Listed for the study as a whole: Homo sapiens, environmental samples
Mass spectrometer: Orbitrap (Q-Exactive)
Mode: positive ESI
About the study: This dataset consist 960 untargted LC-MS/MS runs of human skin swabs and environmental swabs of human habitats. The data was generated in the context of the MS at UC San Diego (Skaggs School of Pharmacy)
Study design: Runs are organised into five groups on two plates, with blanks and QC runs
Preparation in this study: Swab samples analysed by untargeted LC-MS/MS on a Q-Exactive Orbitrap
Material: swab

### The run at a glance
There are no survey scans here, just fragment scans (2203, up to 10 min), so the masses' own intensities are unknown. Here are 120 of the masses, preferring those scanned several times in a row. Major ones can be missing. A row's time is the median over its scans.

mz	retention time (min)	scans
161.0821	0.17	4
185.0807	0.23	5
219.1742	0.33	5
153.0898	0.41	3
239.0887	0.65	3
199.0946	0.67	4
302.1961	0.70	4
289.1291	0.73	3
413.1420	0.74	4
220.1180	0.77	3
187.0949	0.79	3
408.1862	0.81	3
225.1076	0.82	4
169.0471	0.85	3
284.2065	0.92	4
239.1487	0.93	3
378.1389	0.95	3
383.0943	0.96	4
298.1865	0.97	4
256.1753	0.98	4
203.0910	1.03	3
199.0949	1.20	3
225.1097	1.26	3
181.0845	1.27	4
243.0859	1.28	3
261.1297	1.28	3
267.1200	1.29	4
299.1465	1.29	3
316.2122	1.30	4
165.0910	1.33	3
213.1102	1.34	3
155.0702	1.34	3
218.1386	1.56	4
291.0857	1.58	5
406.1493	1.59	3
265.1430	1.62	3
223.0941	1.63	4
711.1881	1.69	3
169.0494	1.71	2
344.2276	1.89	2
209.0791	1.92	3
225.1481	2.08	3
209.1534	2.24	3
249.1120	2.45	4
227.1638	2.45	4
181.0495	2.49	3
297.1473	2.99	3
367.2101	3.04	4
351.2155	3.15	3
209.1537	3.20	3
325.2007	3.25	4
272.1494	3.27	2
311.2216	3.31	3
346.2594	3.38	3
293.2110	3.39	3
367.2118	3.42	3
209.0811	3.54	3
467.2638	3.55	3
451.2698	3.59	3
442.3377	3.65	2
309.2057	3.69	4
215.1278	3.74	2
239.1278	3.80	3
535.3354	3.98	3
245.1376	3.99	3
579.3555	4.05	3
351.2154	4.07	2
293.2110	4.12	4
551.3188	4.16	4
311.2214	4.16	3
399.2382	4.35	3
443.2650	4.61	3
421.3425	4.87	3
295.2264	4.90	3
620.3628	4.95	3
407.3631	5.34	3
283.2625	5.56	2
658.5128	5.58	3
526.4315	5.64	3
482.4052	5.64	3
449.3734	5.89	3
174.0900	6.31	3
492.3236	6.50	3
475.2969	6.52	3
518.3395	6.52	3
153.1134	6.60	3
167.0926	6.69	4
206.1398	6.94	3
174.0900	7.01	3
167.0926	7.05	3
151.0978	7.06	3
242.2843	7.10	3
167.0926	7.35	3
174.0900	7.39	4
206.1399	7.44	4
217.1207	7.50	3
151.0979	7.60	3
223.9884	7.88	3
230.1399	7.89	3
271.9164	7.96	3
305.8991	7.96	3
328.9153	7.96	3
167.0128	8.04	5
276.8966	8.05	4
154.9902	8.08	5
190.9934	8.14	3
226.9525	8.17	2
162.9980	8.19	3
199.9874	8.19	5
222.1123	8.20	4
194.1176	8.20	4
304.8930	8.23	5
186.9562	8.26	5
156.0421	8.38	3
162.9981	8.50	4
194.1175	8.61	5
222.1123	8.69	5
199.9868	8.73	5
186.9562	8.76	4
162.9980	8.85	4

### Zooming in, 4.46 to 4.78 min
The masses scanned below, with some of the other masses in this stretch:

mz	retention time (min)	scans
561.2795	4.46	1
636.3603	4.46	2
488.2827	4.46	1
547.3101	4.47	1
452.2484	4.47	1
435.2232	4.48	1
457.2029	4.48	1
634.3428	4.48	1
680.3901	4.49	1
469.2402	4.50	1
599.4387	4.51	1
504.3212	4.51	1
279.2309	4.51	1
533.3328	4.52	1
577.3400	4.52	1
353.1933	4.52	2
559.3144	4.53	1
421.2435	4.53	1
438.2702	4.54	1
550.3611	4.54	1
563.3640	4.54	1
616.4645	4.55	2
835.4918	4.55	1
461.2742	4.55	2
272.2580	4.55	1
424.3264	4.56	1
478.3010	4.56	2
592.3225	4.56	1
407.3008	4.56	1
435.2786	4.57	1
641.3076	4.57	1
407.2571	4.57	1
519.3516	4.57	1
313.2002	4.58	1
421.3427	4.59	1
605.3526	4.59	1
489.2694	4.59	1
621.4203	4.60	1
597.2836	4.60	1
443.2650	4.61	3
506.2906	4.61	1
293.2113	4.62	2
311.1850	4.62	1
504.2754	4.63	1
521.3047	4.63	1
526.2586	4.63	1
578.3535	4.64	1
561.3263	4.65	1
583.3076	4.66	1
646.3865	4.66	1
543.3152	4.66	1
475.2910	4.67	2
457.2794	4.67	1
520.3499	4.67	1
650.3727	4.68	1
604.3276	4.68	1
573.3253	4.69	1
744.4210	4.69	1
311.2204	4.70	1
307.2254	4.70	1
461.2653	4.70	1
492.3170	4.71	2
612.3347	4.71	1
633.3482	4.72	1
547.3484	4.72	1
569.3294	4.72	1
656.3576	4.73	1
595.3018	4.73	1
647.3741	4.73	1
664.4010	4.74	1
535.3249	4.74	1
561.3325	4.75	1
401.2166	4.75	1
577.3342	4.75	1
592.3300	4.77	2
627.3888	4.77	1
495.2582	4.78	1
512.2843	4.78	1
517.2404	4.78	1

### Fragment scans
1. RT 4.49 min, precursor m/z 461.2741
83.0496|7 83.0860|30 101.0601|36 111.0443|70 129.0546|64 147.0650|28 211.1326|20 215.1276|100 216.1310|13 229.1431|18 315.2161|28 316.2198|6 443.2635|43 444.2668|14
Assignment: C23H41O9+; most likely C23H40O9 as [M+H]+. No structure assigned.
Assigned peaks:
- m/z 83.0496 C5H7O+
- m/z 83.0860 C6H11+
- m/z 101.0601 C5H9O2+
- m/z 111.0443 C6H7O2+
- m/z 129.0546 C6H9O3+
- m/z 147.0650 C6H11O4+
- m/z 211.1326 C12H19O3+
- m/z 215.1276 C11H19O4+
- m/z 229.1431 C12H21O4+
- m/z 315.2161 C17H31O5+ (C6H10O4 lost)
- m/z 443.2635 C23H39O8+ (H2O lost)

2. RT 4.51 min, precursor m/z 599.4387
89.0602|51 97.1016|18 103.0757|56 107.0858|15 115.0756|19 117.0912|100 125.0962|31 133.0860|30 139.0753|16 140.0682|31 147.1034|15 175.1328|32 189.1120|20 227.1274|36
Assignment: Likely PPG (10), CC(O)COC(C)COC(C)COC(C)COC(C)COC(C)COC(C)COC(C)COC(C)COC(C)CO or a close isomer (C30H62O11, [M+H]+). A better scan would help confirm this.
Possible structures for C30H62O11 [M+H]+ (probability):
- PPG (10), CC(O)COC(C)COC(C)COC(C)COC(C)COC(C)COC(C)COC(C)COC(C)COC(C)CO: 37%
- CC(O)COC(C)COC(C)COC(C)COC(C)COCC(C)OCC(C)OCC(C)OCC(C)OCC(C)O: 6%
- none of these: 57%
Assigned peaks:
- m/z 89.0602 C4H9O2+
- m/z 97.1016 C7H13+
- m/z 103.0757 C5H11O2+
- m/z 107.0858 C8H11+
- m/z 115.0756 C6H11O2+
- m/z 117.0912 C6H13O2+
- m/z 139.0753 C8H11O2+
- m/z 175.1328 C9H19O3+
- m/z 189.1120 C9H17O4+
- m/z 227.1274 C12H19O4+

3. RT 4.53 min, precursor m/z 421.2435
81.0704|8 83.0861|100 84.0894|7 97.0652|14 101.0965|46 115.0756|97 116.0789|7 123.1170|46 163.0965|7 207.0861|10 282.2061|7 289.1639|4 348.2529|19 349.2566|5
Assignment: Formula only (level 4): C20H36O9, [M+H]+.
Assigned peaks:
- m/z 81.0704 C6H9+
- m/z 83.0861 C6H11+
- m/z 97.0652 C6H9O+
- m/z 101.0965 C6H13O+
- m/z 115.0756 C6H11O2+
- m/z 123.1170 C9H15+
- m/z 163.0965 C7H15O4+
- m/z 207.0861 C8H15O6+
- m/z 289.1639 C14H25O6+ (C6H12O3 lost)

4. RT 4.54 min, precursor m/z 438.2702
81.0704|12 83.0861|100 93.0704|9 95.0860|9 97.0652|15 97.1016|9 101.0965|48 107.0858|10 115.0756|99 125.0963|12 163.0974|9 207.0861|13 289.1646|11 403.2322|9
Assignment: Elutes with scan 3, and together they fit one molecule, C20H36O9, as [M+H]+ there and [M+NH4]+ here. The ion is then C20H40NO9+.
Assigned peaks:
- m/z 81.0704 C6H9+
- m/z 83.0861 C6H11+
- m/z 93.0704 C7H9+
- m/z 95.0860 C7H11+
- m/z 97.0652 C6H9O+
- m/z 97.1016 C7H13+
- m/z 101.0965 C6H13O+
- m/z 107.0858 C8H11+
- m/z 115.0756 C6H11O2+
- m/z 163.0974 C7H15O4+
- m/z 207.0861 C8H15O6+
- m/z 289.1646 C14H25O6+ (C6H15NO3 lost)
- m/z 403.2322 C20H35O8+ (H2O + NH3 lost)

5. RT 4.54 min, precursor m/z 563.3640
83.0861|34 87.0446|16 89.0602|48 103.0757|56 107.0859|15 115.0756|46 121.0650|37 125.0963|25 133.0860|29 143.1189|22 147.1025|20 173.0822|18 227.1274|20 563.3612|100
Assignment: Low-mass fragments fit 173.0822 C9H9N4+, 121.0650 C8H9O+, 115.0756 C6H11O2+, 107.0859 C8H11+, 103.0757 C5H11O2+, 89.0602 C4H9O2+, 87.0446 C4H7O2+, 83.0861 C6H11+. Possible markers: 89.0602 (polyethylene glycol unit).

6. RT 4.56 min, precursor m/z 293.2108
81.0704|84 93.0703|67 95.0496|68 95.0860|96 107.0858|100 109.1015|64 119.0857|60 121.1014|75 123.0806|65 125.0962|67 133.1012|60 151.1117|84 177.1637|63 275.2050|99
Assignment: Low-mass fragments fit 151.1117 C10H15O+, 123.0806 C8H11O+, 121.1014 C9H13+, 119.0857 C9H11+, 109.1015 C8H13+, 107.0858 C8H11+, 95.0860 C7H11+, 95.0496 C6H7O+, 93.0703 C7H9+, 81.0704 C6H9+.

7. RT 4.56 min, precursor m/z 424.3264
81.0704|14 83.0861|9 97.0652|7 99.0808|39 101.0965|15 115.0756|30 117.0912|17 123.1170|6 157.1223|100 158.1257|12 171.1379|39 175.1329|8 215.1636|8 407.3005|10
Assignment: C21H46NO7+; most likely C21H42O7 as [M+NH4]+. No structure assigned.
Possible structures for C21H42O7 [M+NH4]+ (probability):
- C=CCOCC(C)OCC(C)OCC(C)OCC(C)OCC(C)OCC(C)O: 17%
- C=CCOCCCOCCCOCCCOCCCOCCCOCCCO (in silico): 4%
- none of these: 79%
Assigned peaks:
- m/z 81.0704 C6H9+
- m/z 83.0861 C6H11+
- m/z 97.0652 C6H9O+
- m/z 99.0808 C6H11O+
- m/z 101.0965 C6H13O+
- m/z 115.0756 C6H11O2+
- m/z 117.0912 C6H13O2+
- m/z 123.1170 C9H15+
- m/z 157.1223 C9H17O2+
- m/z 171.1379 C10H19O2+
- m/z 175.1329 C9H19O3+
- m/z 215.1636 C12H23O3+
- m/z 407.3005 C21H43O7+ (NH3 lost)

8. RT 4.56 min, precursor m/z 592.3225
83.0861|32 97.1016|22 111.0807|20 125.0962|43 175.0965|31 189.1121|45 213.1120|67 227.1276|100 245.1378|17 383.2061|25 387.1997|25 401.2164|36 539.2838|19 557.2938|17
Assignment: Low-mass fragments fit 111.0807 C7H11O+, 97.1016 C7H13+, 83.0861 C6H11+. Ranked ion formulas (unconfirmed): C30H46N3O9+, score 0.29.

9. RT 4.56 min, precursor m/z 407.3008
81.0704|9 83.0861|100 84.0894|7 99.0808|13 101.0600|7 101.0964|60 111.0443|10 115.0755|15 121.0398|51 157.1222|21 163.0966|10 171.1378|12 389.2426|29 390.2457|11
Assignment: Comes out with scan 7, and the two masses fit one molecule, C21H42O7, as [M+NH4]+ there and [M+H]+ here. From this scan alone: Low-mass fragments fit 163.0966 C7H15O4+, 157.1222 C9H17O2+, 115.0755 C6H11O2+, 111.0443 C6H7O2+, 101.0964 C6H13O+, 101.0600 C5H9O2+, 99.0808 C6H11O+, 83.0861 C6H11+, 81.0704 C6H9+.

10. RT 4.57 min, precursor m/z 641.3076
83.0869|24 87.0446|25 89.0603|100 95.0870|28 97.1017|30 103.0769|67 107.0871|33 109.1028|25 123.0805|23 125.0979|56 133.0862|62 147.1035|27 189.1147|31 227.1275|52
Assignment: Low-mass fragments fit 123.0805 C8H11O+, 97.1017 C7H13+, 89.0603 C4H9O2+, 87.0446 C4H7O2+. Possible markers: 89.0603 (polyethylene glycol unit).

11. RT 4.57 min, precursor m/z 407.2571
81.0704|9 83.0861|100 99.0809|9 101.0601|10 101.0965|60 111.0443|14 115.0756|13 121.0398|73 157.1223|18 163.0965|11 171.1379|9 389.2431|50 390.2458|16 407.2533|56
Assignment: Low-mass fragments fit 171.1379 C10H19O2+, 157.1223 C9H17O2+, 115.0756 C6H11O2+, 111.0443 C6H7O2+, 101.0965 C6H13O+, 101.0601 C5H9O2+, 99.0809 C6H11O+, 83.0861 C6H11+, 81.0704 C6H9+. Ranked ion formulas (unconfirmed): C19H39N2O5S+, score 0.26.

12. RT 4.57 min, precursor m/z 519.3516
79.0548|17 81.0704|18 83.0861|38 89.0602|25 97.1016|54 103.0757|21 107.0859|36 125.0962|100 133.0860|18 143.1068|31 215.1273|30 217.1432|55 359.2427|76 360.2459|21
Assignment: Tentative composition C27H51O9+.
Assigned peaks:
- m/z 79.0548 C6H7+
- m/z 81.0704 C6H9+
- m/z 83.0861 C6H11+
- m/z 89.0602 C4H9O2+
- m/z 97.1016 C7H13+
- m/z 103.0757 C5H11O2+
- m/z 107.0859 C8H11+
- m/z 143.1068 C8H15O2+
- m/z 215.1273 C11H19O4+
- m/z 217.1432 C11H21O4+
- m/z 359.2427 C19H35O6+ (C8H16O3 lost)

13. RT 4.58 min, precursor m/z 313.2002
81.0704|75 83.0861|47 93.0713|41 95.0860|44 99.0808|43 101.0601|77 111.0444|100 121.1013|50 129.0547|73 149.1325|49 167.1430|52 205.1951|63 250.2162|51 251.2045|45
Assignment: Ion formula C17H29O5+; adduct and structure open. A better scan would help confirm this.
Assigned peaks:
- m/z 81.0704 C6H9+
- m/z 83.0861 C6H11+
- m/z 95.0860 C7H11+
- m/z 99.0808 C6H11O+
- m/z 101.0601 C5H9O2+
- m/z 111.0444 C6H7O2+
- m/z 121.1013 C9H13+ (C8H16O5 lost)
- m/z 129.0547 C6H9O3+ (C11H20O2 lost)
- m/z 149.1325 C11H17+ (C6H12O5 lost)
- m/z 167.1430 C11H19O+ (C6H10O4 lost)
- m/z 205.1951 C15H25+ (C2H4O5 lost)

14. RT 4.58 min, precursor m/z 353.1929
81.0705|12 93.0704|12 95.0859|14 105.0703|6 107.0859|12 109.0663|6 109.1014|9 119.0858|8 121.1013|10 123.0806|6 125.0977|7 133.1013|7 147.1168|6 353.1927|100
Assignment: C17H30NaO6+; most likely C17H30O6 as [M+Na]+. No structure assigned. This ion alone may not settle the call.
Assigned peaks:
- m/z 81.0705 C6H9+
- m/z 93.0704 C7H9+
- m/z 95.0859 C7H11+
- m/z 105.0703 C8H9+
- m/z 107.0859 C8H11+
- m/z 109.1014 C8H13+
- m/z 119.0858 C9H11+
- m/z 121.1013 C9H13+
- m/z 123.0806 C8H11O+
- m/z 147.1168 C11H15+
- m/z 353.1927 C17H30NaO6+ precursor

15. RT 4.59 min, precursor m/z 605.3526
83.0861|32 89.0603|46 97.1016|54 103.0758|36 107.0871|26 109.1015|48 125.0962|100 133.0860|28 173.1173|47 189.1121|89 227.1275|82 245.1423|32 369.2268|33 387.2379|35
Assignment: Tentative composition C30H53O12+.
Assigned peaks:
- m/z 83.0861 C6H11+
- m/z 89.0603 C4H9O2+
- m/z 97.1016 C7H13+
- m/z 103.0758 C5H11O2+
- m/z 109.1015 C8H13+
- m/z 173.1173 C9H17O3+
- m/z 189.1121 C9H17O4+
- m/z 227.1275 C12H19O4+
- m/z 369.2268 C20H33O6+
- m/z 387.2379 C20H35O7+

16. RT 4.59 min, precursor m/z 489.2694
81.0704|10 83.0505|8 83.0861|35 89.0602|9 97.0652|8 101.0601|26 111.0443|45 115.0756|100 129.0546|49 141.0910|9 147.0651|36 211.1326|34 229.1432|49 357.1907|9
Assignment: Ranked ion formulas (unconfirmed): C24H41O10+, score 0.81. If C24H41O10+: fragments: 357.1907 C18H29O7+, 229.1432 C12H21O4+, 211.1326 C12H19O3+, 147.0651 C6H11O4+, 141.0910 C8H13O2+, 129.0546 C6H9O3+, 115.0756 C6H11O2+, 111.0443 C6H7O2+, 101.0601 C5H9O2+, 97.0652 C6H9O+, 89.0602 C4H9O2+, 83.0861 C6H11+, 81.0704 C6H9+.

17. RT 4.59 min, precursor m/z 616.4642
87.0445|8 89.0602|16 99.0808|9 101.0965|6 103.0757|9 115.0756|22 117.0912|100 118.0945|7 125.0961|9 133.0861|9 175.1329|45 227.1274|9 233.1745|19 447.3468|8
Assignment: Elutes with scan 2, and the two masses fit one molecule, C30H62O11, as [M+H]+ there and [M+NH4]+ here. Tentatively PPG (10), CC(O)COC(C)COC(C)COC(C)COC(C)COC(C)COC(C)COC(C)COC(C)COC(C)CO (C30H62O11, [M+NH4]+).
Possible structures for C30H62O11 [M+NH4]+ (probability):
- PPG (10), CC(O)COC(C)COC(C)COC(C)COC(C)COC(C)COC(C)COC(C)COC(C)COC(C)CO: 66%
- CC(O)COC(C)COC(C)COC(C)COC(C)COCC(C)OCC(C)OCC(C)OCC(C)OCC(C)O: 7%
- none of these: 27%
Assigned peaks:
- m/z 87.0445 C4H7O2+
- m/z 89.0602 C4H9O2+
- m/z 99.0808 C6H11O+
- m/z 101.0965 C6H13O+
- m/z 103.0757 C5H11O2+
- m/z 115.0756 C6H11O2+
- m/z 117.0912 C6H13O2+
- m/z 175.1329 C9H19O3+
- m/z 227.1274 C12H19O4+
- m/z 233.1745 C12H25O4+

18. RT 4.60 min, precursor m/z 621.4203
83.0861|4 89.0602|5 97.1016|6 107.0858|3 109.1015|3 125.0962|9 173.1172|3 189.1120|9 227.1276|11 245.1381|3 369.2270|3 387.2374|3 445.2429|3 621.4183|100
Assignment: Tentatively PPG (10), CC(O)COC(C)COC(C)COC(C)COC(C)COC(C)COC(C)COC(C)COC(C)COC(C)CO or a related isomer (C30H62O11, [M+Na]+). This ion alone may not settle the call.
Assigned peaks:
- m/z 83.0861 C6H11+
- m/z 89.0602 C4H9O2+
- m/z 97.1016 C7H13+
- m/z 107.0858 C8H11+
- m/z 109.1015 C8H13+
- m/z 173.1172 C9H17O3+
- m/z 189.1120 C9H17O4+
- m/z 227.1276 C12H19O4+
- m/z 245.1381 C12H21O5+
- m/z 621.4183 C30H62NaO11+ precursor

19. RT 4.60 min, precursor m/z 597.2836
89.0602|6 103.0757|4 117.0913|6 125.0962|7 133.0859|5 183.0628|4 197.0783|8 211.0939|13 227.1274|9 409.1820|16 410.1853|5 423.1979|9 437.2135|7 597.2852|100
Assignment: Low-mass fragments fit 117.0913 C6H13O2+, 103.0757 C5H11O2+, 89.0602 C4H9O2+. Possible markers: 89.0602 (polyethylene glycol unit).

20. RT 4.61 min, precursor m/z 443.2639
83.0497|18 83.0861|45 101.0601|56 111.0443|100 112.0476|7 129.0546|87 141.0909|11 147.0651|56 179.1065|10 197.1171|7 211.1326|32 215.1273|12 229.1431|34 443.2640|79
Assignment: Appears at about the same time as scan 1, and together they fit one molecule, C23H40O9, as [M+H]+ there and [M+H-H2O]+ here. So this ion is probably C23H39O8+.
Possible structures for C23H38O8 [M+H]+ (probability):
- CC1(C)COC(=O)CCCCC(=O)OCCCCCCOC(=O)CCCCC(=O)OC1: 15%
- CC1(C)CCOC(=O)CCCCC(=O)OCC(C)(C)COC(=O)CCCCC(=O)OC1 (in silico): 11%
- none of these: 74%
Assigned peaks:
- m/z 83.0497 C5H7O+
- m/z 83.0861 C6H11+
- m/z 101.0601 C5H9O2+
- m/z 111.0443 C6H7O2+
- m/z 129.0546 C6H9O3+
- m/z 141.0909 C8H13O2+
- m/z 147.0651 C6H11O4+
- m/z 179.1065 C11H15O2+
- m/z 197.1171 C11H17O3+
- m/z 211.1326 C12H19O3+
- m/z 215.1273 C11H19O4+
- m/z 229.1431 C12H21O4+
- m/z 443.2640 C23H39O8+ precursor

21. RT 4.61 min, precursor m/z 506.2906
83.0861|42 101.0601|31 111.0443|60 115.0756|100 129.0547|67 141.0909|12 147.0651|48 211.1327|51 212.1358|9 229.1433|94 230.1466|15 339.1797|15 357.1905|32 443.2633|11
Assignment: Low-mass fragments fit 141.0909 C8H13O2+, 129.0547 C6H9O3+, 115.0756 C6H11O2+, 111.0443 C6H7O2+, 101.0601 C5H9O2+, 83.0861 C6H11+.

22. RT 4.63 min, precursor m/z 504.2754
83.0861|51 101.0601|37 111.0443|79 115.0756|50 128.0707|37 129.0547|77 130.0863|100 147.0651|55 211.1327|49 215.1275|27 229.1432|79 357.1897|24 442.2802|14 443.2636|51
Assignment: Low-mass fragments fit 130.0863 C6H12NO2+, 129.0547 C6H9O3+, 128.0707 C6H10NO2+, 115.0756 C6H11O2+, 111.0443 C6H7O2+, 101.0601 C5H9O2+, 83.0861 C6H11+. Ranked ion formulas (unconfirmed): C28H42NO5S+, score 0.13.

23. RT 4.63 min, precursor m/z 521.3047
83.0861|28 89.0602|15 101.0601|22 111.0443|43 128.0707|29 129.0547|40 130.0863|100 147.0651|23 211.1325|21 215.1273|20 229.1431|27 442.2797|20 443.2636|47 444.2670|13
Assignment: Low-mass fragments fit 130.0863 C6H12NO2+, 129.0547 C6H9O3+, 128.0707 C6H10NO2+, 111.0443 C6H7O2+, 101.0601 C5H9O2+, 89.0602 C4H9O2+, 83.0861 C6H11+. Possible markers: 89.0602 (polyethylene glycol unit). Ranked ion formulas (unconfirmed): C28H45N2O5S+, score 0.15.

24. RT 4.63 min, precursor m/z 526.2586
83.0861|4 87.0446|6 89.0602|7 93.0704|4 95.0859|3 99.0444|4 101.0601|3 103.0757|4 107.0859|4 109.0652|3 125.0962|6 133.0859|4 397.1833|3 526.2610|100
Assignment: Low-mass fragments fit 109.0652 C7H9O+, 107.0859 C8H11+, 103.0757 C5H11O2+, 101.0601 C5H9O2+, 99.0444 C5H7O2+, 95.0859 C7H11+, 93.0704 C7H9+, 89.0602 C4H9O2+, 87.0446 C4H7O2+, 83.0861 C6H11+. Possible markers: 89.0602 (polyethylene glycol unit).

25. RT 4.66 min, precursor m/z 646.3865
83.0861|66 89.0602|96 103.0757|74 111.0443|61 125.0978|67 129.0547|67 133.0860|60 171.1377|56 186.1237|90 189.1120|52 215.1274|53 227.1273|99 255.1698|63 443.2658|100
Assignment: Low-mass fragments fit 129.0547 C6H9O3+, 111.0443 C6H7O2+, 103.0757 C5H11O2+, 89.0602 C4H9O2+, 83.0861 C6H11+. Possible markers: 89.0602 (polyethylene glycol unit).

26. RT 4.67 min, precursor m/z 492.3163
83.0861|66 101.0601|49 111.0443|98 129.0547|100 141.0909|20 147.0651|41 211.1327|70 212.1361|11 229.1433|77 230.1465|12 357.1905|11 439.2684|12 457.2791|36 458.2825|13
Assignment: C24H46NO9+; most likely C24H42O9 as [M+NH4]+. No structure assigned.
Possible structures for C24H42O9 [M+NH4]+ (probability):
- O=C(O)CCCCC(=O)OCCCCCCOC(=O)CCCCC(=O)OCCCCCCO (in silico): 15%
- none of these: 85%
Assigned peaks:
- m/z 83.0861 C6H11+
- m/z 101.0601 C5H9O2+
- m/z 111.0443 C6H7O2+
- m/z 129.0547 C6H9O3+
- m/z 141.0909 C8H13O2+
- m/z 147.0651 C6H11O4+
- m/z 211.1327 C12H19O3+
- m/z 229.1433 C12H21O4+
- m/z 439.2684 C24H39O7+ (2 H2O + NH3 lost)
- m/z 457.2791 C24H41O8+ (H2O + NH3 lost)

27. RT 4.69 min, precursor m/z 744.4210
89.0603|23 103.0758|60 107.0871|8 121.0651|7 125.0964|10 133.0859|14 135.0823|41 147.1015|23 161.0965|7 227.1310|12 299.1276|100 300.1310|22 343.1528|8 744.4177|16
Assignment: Low-mass fragments fit 147.1015 C7H15O3+, 121.0651 C8H9O+, 103.0758 C5H11O2+, 89.0603 C4H9O2+. Possible markers: 89.0603 (polyethylene glycol unit).

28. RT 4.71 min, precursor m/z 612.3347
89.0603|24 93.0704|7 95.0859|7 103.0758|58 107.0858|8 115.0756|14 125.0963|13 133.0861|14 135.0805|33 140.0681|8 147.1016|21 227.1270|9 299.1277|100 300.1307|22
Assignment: Low-mass fragments fit 147.1016 C7H15O3+, 135.0805 C9H11O+, 115.0756 C6H11O2+, 107.0858 C8H11+, 103.0758 C5H11O2+, 95.0859 C7H11+, 93.0704 C7H9+, 89.0603 C4H9O2+. Possible markers: 89.0603 (polyethylene glycol unit).

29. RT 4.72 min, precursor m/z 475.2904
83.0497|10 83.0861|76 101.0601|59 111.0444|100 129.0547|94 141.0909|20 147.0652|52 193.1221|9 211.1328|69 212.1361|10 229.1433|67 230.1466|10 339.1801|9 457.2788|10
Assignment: Elutes with scan 26, and together they fit one molecule, C24H42O9, as [M+NH4]+ there and [M+H]+ here. So this ion is probably C24H43O9+.
Possible structures for C24H42O9 [M+H]+ (probability):
- O=C(O)CCCCC(=O)OCCCCCCOC(=O)CCCCC(=O)OCCCCCCO (in silico): 12%
- none of these: 88%
Assigned peaks:
- m/z 83.0497 C5H7O+
- m/z 83.0861 C6H11+
- m/z 101.0601 C5H9O2+
- m/z 111.0444 C6H7O2+
- m/z 129.0547 C6H9O3+
- m/z 141.0909 C8H13O2+
- m/z 147.0652 C6H11O4+
- m/z 193.1221 C12H17O2+
- m/z 211.1328 C12H19O3+
- m/z 229.1433 C12H21O4+
- m/z 457.2788 C24H41O8+ (H2O lost)

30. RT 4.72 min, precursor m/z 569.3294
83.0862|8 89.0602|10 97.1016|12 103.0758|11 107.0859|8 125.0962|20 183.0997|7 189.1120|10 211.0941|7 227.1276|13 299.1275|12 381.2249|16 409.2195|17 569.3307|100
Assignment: Tentative composition C28H50NaO10+.
Assigned peaks:
- m/z 83.0862 C6H11+
- m/z 89.0602 C4H9O2+
- m/z 97.1016 C7H13+
- m/z 103.0758 C5H11O2+
- m/z 107.0859 C8H11+
- m/z 183.0997 C8H16NaO3+
- m/z 189.1120 C9H17O4+
- m/z 211.0941 C9H16NaO4+
- m/z 227.1276 C12H19O4+
- m/z 299.1275 C18H19O4+
- m/z 381.2249 C19H34NaO6+ (C9H16O4 lost)
- m/z 409.2195 C20H34NaO7+ (C8H16O3 lost)
- m/z 569.3307 C28H50NaO10+ precursor

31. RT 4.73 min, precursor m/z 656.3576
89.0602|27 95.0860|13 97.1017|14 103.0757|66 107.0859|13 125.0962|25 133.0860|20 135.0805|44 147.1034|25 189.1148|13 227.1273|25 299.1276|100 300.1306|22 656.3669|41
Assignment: Low-mass fragments fit 135.0805 C9H11O+, 107.0859 C8H11+, 103.0757 C5H11O2+, 97.1017 C7H13+, 95.0860 C7H11+, 89.0602 C4H9O2+. Possible markers: 89.0602 (polyethylene glycol unit).

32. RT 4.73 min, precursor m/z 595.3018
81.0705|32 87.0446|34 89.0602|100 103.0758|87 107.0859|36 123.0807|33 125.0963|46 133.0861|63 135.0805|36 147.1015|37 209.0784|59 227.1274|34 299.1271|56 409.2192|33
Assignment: Low-mass fragments fit 147.1015 C7H15O3+, 135.0805 C9H11O+, 123.0807 C8H11O+, 107.0859 C8H11+, 103.0758 C5H11O2+, 89.0602 C4H9O2+, 87.0446 C4H7O2+, 81.0705 C6H9+. Possible markers: 89.0602 (polyethylene glycol unit). Ranked ion formulas (unconfirmed): C28H48N2NaO8S+, score 0.15.

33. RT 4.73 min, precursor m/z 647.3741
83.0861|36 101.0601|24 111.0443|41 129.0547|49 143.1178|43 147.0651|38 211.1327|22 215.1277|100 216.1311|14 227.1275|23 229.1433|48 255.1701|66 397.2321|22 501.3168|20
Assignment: Ion formula C31H55N2O12+; adduct and structure open. This ion alone may not settle the call.
Assigned peaks:
- m/z 83.0861 C6H11+
- m/z 101.0601 C5H9O2+
- m/z 111.0443 C6H7O2+
- m/z 129.0547 C6H9O3+
- m/z 143.1178 C7H15N2O+
- m/z 147.0651 C6H11O4+
- m/z 211.1327 C12H19O3+
- m/z 215.1277 C11H19O4+
- m/z 227.1275 C12H19O4+
- m/z 229.1433 C12H21O4+
- m/z 255.1701 C13H23N2O3+
- m/z 397.2321 C20H33N2O6+
- m/z 501.3168 C25H45N2O8+ (C6H10O4 lost)

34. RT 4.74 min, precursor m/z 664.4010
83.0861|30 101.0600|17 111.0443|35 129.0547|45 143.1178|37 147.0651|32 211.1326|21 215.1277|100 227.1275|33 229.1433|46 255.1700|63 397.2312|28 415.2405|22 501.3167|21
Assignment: Low-mass fragments fit 143.1178 C7H15N2O+, 129.0547 C6H9O3+, 111.0443 C6H7O2+, 101.0600 C5H9O2+, 83.0861 C6H11+.

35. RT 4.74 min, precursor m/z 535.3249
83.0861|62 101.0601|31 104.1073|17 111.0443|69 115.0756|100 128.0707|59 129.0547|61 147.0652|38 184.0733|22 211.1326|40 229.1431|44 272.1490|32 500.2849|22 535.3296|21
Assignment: Low-mass fragments fit 129.0547 C6H9O3+, 128.0707 C6H10NO2+, 115.0756 C6H11O2+, 111.0443 C6H7O2+, 104.1073 C5H14NO+, 101.0601 C5H9O2+, 83.0861 C6H11+. Possible markers: 104.1073 (choline).

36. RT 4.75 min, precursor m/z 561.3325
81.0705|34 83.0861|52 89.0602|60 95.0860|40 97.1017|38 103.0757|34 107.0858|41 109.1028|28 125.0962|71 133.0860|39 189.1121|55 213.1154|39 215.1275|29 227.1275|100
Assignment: Low-mass fragments fit 107.0858 C8H11+, 103.0757 C5H11O2+, 97.1017 C7H13+, 95.0860 C7H11+, 89.0602 C4H9O2+, 83.0861 C6H11+, 81.0705 C6H9+. Possible markers: 89.0602 (polyethylene glycol unit).

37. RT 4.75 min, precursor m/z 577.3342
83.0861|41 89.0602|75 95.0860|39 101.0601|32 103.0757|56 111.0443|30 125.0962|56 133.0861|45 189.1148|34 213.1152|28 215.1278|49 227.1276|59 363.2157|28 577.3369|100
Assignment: Tentative composition C32H49O9+. A better scan would help confirm this.
Assigned peaks:
- m/z 83.0861 C6H11+
- m/z 95.0860 C7H11+
- m/z 101.0601 C5H9O2+
- m/z 103.0757 C5H11O2+
- m/z 111.0443 C6H7O2+
- m/z 215.1278 C11H19O4+
- m/z 227.1276 C12H19O4+
- m/z 363.2157 C21H31O5+
- m/z 577.3369 C32H49O9+ precursor

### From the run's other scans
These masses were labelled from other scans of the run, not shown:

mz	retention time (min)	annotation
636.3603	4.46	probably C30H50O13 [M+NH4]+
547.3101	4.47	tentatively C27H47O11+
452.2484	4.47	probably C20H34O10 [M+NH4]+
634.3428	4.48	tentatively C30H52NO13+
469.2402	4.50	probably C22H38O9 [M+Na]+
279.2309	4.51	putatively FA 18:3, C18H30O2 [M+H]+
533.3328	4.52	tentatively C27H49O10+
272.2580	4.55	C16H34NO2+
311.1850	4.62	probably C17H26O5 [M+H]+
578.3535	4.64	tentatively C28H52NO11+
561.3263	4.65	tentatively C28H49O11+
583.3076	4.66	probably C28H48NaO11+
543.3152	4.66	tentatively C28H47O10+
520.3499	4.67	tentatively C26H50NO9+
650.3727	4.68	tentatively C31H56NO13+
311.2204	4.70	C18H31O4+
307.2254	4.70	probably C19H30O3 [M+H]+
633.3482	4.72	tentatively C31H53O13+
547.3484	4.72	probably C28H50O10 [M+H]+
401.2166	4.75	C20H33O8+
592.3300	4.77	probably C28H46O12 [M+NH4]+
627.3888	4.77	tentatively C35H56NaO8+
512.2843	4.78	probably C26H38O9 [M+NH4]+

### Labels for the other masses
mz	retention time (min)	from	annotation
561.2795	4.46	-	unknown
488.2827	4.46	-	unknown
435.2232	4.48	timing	probably [M+H]+ of the molecule that gives 452.2484 (C20H34O10)
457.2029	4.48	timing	probably [M+Na]+ of the molecule that gives 452.2484 (C20H34O10)
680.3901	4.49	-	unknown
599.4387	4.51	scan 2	likely PPG (10) or an isomer, C30H62O11 [M+H]+, usually a lab contaminant
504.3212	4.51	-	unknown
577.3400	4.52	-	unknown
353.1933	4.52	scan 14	probably C17H30O6 [M+Na]+
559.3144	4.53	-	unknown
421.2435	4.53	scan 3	probably C20H36O9 [M+H]+
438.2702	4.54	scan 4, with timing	probably [M+NH4]+ of the molecule that gives 421.2435 (C20H36O9)
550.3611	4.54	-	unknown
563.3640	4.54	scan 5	unknown
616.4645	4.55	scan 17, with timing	probably [M+NH4]+ of the molecule that gives 599.4387 (likely PPG (10) or an isomer), usually a lab contaminant
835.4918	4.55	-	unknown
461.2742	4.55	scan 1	probably C23H40O9 [M+H]+
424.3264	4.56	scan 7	probably C21H42O7 [M+NH4]+
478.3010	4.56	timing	probably [M+NH4]+ of the molecule that gives 461.2742 (C23H40O9)
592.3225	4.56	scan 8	unknown
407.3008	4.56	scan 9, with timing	probably [M+H]+ of the molecule that gives 424.3264 (C21H42O7)
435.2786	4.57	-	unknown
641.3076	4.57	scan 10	unknown
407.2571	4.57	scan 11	unknown
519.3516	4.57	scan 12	tentatively C27H51O9+
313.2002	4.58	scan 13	probably C17H29O5+
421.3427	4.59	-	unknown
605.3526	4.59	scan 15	tentatively C30H53O12+
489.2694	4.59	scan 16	unknown
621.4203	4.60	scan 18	tentatively PPG (10) or an isomer, C30H62O11 [M+Na]+, usually a lab contaminant
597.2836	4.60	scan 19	unknown
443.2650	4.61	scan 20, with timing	probably [M+H-H2O]+ of the molecule that gives 461.2742 (C23H40O9)
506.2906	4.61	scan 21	unknown
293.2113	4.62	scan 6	unknown
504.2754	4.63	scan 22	unknown
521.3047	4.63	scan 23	unknown
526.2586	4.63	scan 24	unknown
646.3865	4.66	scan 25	unknown
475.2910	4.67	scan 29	probably C24H42O9 [M+H]+
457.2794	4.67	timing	probably [M+H-H2O]+ of the molecule that gives 475.2910 (C24H42O9)
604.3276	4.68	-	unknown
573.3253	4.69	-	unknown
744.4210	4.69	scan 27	unknown
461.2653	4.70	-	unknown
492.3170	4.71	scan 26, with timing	probably [M+NH4]+ of the molecule that gives 475.2910 (C24H42O9)
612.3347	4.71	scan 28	unknown
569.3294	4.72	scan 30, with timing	probably [M+Na]+ of the molecule that gives 547.3484 (C28H50O10)
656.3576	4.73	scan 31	unknown
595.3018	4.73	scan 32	unknown
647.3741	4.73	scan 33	probably C31H55N2O12+
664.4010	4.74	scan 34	unknown
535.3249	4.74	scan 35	unknown
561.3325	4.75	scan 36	unknown
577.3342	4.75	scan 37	tentatively C32H49O9+
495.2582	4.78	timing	probably [M+H]+ of the molecule that gives 512.2843 (C26H38O9)
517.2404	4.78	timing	probably [M+Na]+ of the molecule that gives 512.2843 (C26H38O9)

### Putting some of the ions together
- At 4.47 min, 3 masses probably come from one molecule, C20H34O10: 452.2484 [M+NH4]+, 435.2232 [M+H]+ and 457.2029 [M+Na]+.
- At 4.51 min, 2 masses probably come from one molecule, likely PPG (10) or an isomer (C30H62O11), usually a lab contaminant: 599.4387 [M+H]+ and 616.4645 [M+NH4]+.
- At 4.53 min, 2 masses probably come from one molecule, C20H36O9: 421.2435 [M+H]+ and 438.2702 [M+NH4]+.
- At 4.55 min, 3 masses probably come from one molecule, C23H40O9: 461.2742 [M+H]+, 478.3010 [M+NH4]+ and 443.2650 [M+H-H2O]+.
- At 4.56 min, 2 masses probably come from one molecule, C21H42O7: 424.3264 [M+NH4]+ and 407.3008 [M+H]+.
- At 4.67 min, 3 masses probably come from one molecule, C24H42O9: 475.2910 [M+H]+, 492.3170 [M+NH4]+ and 457.2794 [M+H-H2O]+.
- At 4.72 min, 2 masses probably come from one molecule, C28H50O10: 547.3484 [M+H]+ and 569.3294 [M+Na]+.
- At 4.78 min, 3 masses probably come from one molecule, C26H38O9: 512.2843 [M+NH4]+, 495.2582 [M+H]+ and 517.2404 [M+Na]+.